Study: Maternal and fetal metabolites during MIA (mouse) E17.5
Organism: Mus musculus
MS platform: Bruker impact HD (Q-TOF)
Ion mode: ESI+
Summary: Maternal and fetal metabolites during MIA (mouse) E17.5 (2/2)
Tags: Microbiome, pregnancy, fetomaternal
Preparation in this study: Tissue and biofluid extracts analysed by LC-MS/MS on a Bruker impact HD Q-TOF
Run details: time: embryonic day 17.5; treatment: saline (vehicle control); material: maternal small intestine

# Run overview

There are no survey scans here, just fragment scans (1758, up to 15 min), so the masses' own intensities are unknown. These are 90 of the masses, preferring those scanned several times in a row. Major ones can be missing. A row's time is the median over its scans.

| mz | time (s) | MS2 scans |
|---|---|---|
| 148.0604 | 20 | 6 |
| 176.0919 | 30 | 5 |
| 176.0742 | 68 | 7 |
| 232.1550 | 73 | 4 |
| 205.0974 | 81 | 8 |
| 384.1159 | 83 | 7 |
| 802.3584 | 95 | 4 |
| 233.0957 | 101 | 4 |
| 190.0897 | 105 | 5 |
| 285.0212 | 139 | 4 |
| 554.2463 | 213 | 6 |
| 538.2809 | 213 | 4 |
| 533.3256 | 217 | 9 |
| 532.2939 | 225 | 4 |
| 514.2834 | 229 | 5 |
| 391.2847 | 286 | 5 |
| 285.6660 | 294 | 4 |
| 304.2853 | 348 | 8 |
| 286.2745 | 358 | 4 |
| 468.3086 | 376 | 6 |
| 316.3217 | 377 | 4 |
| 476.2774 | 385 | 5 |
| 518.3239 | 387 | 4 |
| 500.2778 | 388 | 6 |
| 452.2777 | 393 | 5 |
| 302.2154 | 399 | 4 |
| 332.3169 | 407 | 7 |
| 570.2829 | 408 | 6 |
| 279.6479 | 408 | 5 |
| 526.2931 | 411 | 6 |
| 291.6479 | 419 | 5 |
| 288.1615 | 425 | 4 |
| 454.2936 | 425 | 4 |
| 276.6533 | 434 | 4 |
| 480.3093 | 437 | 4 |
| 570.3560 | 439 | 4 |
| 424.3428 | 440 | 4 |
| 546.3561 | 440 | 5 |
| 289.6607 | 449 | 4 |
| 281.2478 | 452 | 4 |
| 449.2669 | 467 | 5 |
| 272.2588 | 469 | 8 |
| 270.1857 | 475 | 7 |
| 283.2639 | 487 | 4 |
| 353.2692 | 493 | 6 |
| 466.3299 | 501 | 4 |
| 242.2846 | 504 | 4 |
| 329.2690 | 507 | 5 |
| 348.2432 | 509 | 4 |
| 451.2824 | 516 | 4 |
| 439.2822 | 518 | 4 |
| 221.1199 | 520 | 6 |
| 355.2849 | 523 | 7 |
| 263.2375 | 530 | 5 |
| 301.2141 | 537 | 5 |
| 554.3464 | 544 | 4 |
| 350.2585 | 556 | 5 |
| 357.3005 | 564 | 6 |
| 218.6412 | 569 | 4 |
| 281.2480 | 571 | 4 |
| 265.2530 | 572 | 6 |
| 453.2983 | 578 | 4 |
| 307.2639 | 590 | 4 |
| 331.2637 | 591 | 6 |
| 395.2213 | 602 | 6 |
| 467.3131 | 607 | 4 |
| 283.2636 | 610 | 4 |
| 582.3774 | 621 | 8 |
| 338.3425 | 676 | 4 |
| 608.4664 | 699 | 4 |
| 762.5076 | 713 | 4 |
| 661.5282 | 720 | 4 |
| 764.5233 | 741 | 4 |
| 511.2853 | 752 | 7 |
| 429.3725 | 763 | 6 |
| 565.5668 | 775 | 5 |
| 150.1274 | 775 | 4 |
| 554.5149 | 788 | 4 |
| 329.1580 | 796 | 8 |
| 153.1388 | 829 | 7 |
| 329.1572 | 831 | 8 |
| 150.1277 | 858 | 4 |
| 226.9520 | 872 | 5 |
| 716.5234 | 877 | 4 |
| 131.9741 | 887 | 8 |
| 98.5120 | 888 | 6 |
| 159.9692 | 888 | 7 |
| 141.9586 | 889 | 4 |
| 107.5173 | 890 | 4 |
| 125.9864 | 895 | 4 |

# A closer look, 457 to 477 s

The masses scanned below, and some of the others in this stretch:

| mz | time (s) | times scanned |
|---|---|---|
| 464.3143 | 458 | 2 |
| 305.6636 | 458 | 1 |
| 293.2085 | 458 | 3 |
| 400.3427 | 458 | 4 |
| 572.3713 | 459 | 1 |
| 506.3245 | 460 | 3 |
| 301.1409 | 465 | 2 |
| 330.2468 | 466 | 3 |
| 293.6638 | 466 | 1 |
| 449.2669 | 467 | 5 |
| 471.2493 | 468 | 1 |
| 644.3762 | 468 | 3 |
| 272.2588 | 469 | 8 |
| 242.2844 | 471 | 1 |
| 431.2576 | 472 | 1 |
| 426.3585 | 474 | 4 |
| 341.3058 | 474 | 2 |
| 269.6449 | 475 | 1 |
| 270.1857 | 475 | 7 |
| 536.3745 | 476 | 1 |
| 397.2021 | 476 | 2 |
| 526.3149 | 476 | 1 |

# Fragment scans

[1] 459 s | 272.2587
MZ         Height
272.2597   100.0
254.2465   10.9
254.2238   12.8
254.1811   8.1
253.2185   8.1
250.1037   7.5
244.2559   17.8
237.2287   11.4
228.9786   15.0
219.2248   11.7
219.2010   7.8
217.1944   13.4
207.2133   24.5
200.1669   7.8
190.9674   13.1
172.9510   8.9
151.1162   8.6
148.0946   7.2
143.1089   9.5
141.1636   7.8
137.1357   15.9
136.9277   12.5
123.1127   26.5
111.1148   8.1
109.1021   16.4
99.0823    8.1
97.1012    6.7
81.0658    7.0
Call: Composition C16H34NO2+; not identified further. Some main peaks are unassigned, so the spectrum may be mixed.

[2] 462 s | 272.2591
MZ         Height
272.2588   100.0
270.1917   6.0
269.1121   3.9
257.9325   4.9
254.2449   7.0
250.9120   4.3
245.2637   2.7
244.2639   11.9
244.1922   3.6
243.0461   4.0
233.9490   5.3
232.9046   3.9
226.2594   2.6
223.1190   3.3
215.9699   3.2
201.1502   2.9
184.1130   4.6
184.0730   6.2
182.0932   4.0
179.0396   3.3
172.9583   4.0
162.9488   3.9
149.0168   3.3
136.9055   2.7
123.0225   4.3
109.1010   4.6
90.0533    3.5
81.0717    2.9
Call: Neutral losses: CO to 244.2639.

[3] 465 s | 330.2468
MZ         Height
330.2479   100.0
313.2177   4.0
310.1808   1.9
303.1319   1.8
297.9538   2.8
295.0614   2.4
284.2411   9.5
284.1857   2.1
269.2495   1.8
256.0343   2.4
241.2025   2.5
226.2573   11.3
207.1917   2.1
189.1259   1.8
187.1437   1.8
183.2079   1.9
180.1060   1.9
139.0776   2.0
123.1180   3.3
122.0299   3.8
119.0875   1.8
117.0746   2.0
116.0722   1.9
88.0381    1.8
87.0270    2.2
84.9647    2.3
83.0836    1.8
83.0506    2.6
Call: Best ion formula, uncertain: C18H36NO2S+. A better scan would help confirm this.

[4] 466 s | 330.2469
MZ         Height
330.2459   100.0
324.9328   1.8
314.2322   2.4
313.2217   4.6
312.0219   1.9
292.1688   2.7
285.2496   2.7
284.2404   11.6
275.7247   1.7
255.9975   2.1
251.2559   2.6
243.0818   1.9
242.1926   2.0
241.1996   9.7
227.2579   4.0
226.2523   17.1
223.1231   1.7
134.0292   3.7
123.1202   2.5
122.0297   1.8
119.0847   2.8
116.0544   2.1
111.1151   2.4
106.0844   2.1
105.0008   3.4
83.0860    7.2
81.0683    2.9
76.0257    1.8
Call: Best ion formula, uncertain: C18H36NO2S+.

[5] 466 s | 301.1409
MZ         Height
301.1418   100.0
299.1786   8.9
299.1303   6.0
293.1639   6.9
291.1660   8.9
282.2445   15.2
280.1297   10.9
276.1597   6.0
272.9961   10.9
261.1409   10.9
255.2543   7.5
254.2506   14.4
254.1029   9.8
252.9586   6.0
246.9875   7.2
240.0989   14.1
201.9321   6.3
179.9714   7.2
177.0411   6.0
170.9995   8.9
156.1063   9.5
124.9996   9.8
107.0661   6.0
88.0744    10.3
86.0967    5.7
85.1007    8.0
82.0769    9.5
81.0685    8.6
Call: Small ions: 86.0967 C5H12N+, 85.1007 C6H13+.

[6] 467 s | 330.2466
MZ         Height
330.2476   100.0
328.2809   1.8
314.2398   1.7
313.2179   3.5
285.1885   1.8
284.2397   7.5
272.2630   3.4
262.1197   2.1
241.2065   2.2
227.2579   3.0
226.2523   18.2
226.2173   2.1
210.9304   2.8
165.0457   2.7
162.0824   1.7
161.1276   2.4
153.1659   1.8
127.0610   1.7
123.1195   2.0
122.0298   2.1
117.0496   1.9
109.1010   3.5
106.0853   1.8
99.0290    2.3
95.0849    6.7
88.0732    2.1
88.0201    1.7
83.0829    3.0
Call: Composition C18H36NO2S+; not identified further.
Peak formulas, by exact mass: 95.0849 C7H11+; 106.0853 C4H12NO2+; 109.1010 C8H13+; 226.2173 C14H28NO+ (C4H8OS lost); 226.2523 C15H32N+ (C3H4O2S lost); 284.2397 C17H34NS+ (CH2O2 lost); 285.1885 C16H29O2S+ (C2H7N lost); 330.2476 precursor

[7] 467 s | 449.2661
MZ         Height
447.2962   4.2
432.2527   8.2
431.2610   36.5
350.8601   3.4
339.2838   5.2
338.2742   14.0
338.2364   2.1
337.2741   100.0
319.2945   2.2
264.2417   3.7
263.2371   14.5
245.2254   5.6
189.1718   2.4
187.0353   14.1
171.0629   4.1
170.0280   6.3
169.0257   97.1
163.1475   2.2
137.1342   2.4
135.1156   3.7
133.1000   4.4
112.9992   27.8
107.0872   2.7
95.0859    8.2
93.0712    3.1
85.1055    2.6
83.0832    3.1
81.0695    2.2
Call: Tentatively CCCCCC=CCC=CCCCCCCCC(=O)OCC(O)COP(=O)(O)OC or a related isomer (C22H41O7P, [M+H]+). Likely class: Glycerophospholipids.
Peak formulas, by exact mass: 95.0859 C7H11+; 112.9992 CH6O4P+; 169.0257 C4H10O5P+; 245.2254 C18H29+; 263.2371 C18H31O+ (C4H11O6P lost); 337.2741 C21H37O3+ (CH5O4P lost)
Possible structures for C22H41O7P [M+H]+ (probability): 0.34 CCCCCC=CCC=CCCCCCCCC(=O)OCC(O)COP(=O)(O)OC; 0.04 CCCCCC=CCC=CCCCCCCCC(=O)OC(CO)COP(=O)(O)OC (in silico); 0.62 not listed

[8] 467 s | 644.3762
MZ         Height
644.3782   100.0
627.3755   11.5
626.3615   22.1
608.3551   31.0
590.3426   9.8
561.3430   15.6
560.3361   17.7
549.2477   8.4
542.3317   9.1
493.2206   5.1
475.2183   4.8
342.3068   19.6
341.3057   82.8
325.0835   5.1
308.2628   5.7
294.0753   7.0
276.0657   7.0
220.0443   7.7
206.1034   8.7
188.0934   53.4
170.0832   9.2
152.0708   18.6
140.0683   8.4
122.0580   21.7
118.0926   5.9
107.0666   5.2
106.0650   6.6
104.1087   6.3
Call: Likely formula C29H58NO12P ([M+H]+, ion C29H59NO12P+). Likely class: Glycerophospholipids.
Peak formulas, by exact mass: 106.0650 C7H8N+; 152.0708 C8H10NO2+; 220.0443 C7H10NO7+; 325.0835 C15H18O6P+; 341.3057 C21H41O3+; 542.3317 C28H48NO9+; 560.3361 C28H51NO8P+; 561.3430 C28H52NO8P+•; 608.3551 C29H55NO10P+ (2 H2O lost); 644.3782 precursor
Possible structures for C29H58NO12P [M+H]+ (probability): 0.18 CCCCCCCCCCCCCCCCCC(=O)OCC(O)COP(=O)(O)OCCNCC1(O)OCC(O)C(O)C1O; 0.17 CCCCCCCCCCCCCCCCCC(=O)OC(CO)COP(=O)(O)OCCNCC1(O)OCC(O)C(O)C1O; 0.65 not listed

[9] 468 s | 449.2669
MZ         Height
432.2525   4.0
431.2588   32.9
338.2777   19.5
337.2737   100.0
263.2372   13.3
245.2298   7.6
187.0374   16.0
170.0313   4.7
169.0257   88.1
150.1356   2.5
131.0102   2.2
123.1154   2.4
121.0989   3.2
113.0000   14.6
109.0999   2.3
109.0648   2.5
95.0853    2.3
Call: Tentatively CCCCCC=CCC=CCCCCCCCC(=O)OCC(O)COP(=O)(O)OC or a related isomer (C22H41O7P, [M+H]+). Likely class: Glycerophospholipids.
Peak formulas, by exact mass: 113.0000 CH6O4P+; 169.0257 C4H10O5P+; 187.0374 C4H12O6P+; 263.2372 C18H31O+ (C4H11O6P lost); 337.2737 C21H37O3+ (CH5O4P lost)
Possible structures for C22H41O7P [M+H]+ (probability): 0.34 CCCCCC=CCC=CCCCCCCCC(=O)OCC(O)COP(=O)(O)OC; 0.04 CCCCCC=CCC=CCCCCCCCC(=O)OC(CO)COP(=O)(O)OC (in silico); 0.62 not listed

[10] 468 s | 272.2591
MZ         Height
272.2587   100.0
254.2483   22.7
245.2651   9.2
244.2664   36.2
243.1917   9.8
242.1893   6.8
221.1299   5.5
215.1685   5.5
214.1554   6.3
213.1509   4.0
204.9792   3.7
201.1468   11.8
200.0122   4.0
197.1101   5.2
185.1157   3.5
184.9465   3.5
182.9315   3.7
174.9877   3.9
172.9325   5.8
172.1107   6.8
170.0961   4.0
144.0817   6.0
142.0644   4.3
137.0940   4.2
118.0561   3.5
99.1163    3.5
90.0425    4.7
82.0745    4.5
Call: Best ion formula, uncertain: C16H34NO2+.

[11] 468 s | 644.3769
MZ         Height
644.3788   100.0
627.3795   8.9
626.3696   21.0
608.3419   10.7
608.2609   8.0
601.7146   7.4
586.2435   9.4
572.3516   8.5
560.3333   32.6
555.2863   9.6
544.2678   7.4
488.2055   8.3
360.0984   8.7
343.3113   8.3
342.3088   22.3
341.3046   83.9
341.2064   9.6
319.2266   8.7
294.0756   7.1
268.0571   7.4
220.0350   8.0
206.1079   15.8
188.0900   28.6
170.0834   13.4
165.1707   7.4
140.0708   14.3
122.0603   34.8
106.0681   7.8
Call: Best ion formula, uncertain: C29H59NO12P+. Likely class: Glycerophospholipids.
Peak formulas, by exact mass: 122.0603 C7H8NO+; 140.0708 C7H10NO2+; 268.0571 C8H15NO7P+; 319.2266 C20H31O3+; 341.3046 C21H41O3+; 560.3333 C28H51NO8P+; 644.3788 precursor
Possible structures for C29H58NO12P [M+H]+ (probability): 0.34 CCCCCCCCCCCCCCCCCC(=O)OCC(O)COP(=O)(O)OCCNCC1(O)OCC(O)C(O)C1O; 0.16 CCCCCCCCCCCCCCCCCC(=O)OC(CO)COP(=O)(O)OCCNCC1(O)OCC(O)C(O)C1O; 0.50 not listed

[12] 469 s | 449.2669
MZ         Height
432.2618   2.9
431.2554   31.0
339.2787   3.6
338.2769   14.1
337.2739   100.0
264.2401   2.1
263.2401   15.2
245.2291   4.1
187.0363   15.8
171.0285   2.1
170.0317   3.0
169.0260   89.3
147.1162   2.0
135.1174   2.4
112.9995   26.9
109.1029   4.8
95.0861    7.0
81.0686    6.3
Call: Tentatively CCCCCC=CCC=CCCCCCCCC(=O)OCC(O)COP(=O)(O)OC or a related isomer (C22H41O7P, [M+H]+). Likely class: Glycerophospholipids.
Peak formulas, by exact mass: 95.0861 C7H11+; 112.9995 CH6O4P+; 169.0260 C4H10O5P+; 187.0363 C4H12O6P+; 337.2739 C21H37O3+ (CH5O4P lost); 431.2554 C22H40O6P+ (H2O lost)
Possible structures for C22H41O7P [M+H]+ (probability): 0.35 CCCCCC=CCC=CCCCCCCCC(=O)OCC(O)COP(=O)(O)OC; 0.04 CCCCCC=CCC=CCCCCCCCC(=O)OC(CO)COP(=O)(O)OC (in silico); 0.61 not listed

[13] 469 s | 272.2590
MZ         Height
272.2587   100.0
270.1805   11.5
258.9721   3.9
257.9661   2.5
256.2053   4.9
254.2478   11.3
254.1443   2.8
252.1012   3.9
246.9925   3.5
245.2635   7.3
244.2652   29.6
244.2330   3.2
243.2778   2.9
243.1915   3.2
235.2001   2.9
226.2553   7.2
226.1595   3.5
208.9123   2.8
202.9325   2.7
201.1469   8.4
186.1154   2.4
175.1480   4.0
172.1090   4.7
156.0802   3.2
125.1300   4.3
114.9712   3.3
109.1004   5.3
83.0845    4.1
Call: Best ion formula, uncertain: C16H34NO2+.

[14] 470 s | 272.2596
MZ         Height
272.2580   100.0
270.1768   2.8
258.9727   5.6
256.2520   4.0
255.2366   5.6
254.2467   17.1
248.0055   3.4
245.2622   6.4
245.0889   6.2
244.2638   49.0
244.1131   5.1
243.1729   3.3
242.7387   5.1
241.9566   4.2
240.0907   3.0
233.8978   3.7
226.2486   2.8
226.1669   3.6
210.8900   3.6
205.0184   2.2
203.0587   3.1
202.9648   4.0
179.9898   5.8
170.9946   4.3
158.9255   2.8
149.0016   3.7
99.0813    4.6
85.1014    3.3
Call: Composition C16H34NO2+; not identified further. A better scan would help confirm this.

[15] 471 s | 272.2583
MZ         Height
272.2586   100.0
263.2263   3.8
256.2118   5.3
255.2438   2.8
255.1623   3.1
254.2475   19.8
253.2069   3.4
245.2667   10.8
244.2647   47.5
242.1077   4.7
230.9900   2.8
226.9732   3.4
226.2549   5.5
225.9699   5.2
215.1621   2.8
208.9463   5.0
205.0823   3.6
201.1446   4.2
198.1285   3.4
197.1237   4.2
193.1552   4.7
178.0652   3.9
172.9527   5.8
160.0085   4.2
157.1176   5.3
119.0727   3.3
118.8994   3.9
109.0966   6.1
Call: Composition C16H34NO2+; not identified further.

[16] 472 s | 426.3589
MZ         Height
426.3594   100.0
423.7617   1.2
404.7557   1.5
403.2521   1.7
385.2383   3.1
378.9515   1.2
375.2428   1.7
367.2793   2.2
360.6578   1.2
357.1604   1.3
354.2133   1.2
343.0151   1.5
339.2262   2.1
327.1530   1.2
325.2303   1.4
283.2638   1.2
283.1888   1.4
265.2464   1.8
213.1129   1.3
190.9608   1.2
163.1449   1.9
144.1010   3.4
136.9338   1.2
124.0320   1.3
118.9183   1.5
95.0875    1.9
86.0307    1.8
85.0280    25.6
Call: Best ion formula, uncertain: C25H48NO4+. Likely class: Fatty Acyls.
Peak formulas, by exact mass: 85.0280 C4H5O2+; 144.1010 C7H14NO2+; 213.1129 C11H17O4+; 283.2638 C18H35O2+ (C7H13NO2 lost); 426.3594 precursor

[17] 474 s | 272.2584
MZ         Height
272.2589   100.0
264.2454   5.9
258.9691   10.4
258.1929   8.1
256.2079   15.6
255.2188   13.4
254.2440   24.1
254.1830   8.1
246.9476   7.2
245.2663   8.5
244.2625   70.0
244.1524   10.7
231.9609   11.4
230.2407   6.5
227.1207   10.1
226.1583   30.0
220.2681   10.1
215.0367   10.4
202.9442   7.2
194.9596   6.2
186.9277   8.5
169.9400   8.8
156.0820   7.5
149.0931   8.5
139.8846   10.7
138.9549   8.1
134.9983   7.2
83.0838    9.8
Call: Composition C16H34NO2+; not identified further.

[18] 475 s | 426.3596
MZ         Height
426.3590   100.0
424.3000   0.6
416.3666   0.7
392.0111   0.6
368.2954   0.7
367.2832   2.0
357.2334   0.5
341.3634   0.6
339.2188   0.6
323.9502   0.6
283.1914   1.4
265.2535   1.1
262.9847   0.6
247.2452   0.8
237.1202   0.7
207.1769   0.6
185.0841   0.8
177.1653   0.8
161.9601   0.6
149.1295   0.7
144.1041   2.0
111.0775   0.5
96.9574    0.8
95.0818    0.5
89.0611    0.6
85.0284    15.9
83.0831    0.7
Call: Composition C25H48NO4+; not identified further. A better scan would help confirm this.
Peak formulas, by exact mass: 85.0284 C4H5O2+; 367.2832 C22H39O4+ (C3H9N lost); 426.3590 precursor

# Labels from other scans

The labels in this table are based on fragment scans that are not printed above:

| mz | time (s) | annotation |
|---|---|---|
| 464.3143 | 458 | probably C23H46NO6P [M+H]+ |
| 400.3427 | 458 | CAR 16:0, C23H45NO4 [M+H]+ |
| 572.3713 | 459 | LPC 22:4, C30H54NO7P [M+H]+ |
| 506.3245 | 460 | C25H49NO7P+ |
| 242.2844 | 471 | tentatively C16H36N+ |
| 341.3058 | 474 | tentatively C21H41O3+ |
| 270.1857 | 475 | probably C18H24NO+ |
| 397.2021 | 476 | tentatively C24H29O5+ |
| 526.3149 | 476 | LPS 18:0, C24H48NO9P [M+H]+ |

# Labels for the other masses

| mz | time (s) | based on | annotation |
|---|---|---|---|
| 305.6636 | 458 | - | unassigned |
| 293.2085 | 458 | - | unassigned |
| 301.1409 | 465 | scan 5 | unassigned |
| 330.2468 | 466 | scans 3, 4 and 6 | tentatively C18H36NO2S+ |
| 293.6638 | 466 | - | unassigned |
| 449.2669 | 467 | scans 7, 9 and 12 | tentatively CCCCCC=CCC=CCCCCCCCC(=O)OCC(O)COP(=O)(O)OC or an isomer, C22H41O7P [M+H]+ |
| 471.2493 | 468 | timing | probably [M+Na]+ of the molecule that gives 449.2669 (tentatively CCCCCC=CCC=CCCCCCCCC(=O)OCC(O)COP(=O)(O)OC or an isomer) |
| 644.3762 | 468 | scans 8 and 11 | probably C29H58NO12P [M+H]+ |
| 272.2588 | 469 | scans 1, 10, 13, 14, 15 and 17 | probably C16H34NO2+ (the spectrum may be mixed) |
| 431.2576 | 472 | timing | probably [M+H-H2O]+ of the molecule that gives 449.2669 (tentatively CCCCCC=CCC=CCCCCCCCC(=O)OCC(O)COP(=O)(O)OC or an isomer) |
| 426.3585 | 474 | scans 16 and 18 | tentatively C25H48NO4+ |
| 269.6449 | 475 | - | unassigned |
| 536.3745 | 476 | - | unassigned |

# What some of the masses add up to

- At 467 s, 3 masses probably come from one molecule, tentatively CCCCCC=CCC=CCCCCCCCC(=O)OCC(O)COP(=O)(O)OC or an isomer (C22H41O7P): 449.2669 [M+H]+, 471.2493 [M+Na]+ and 431.2576 [M+H-H2O]+.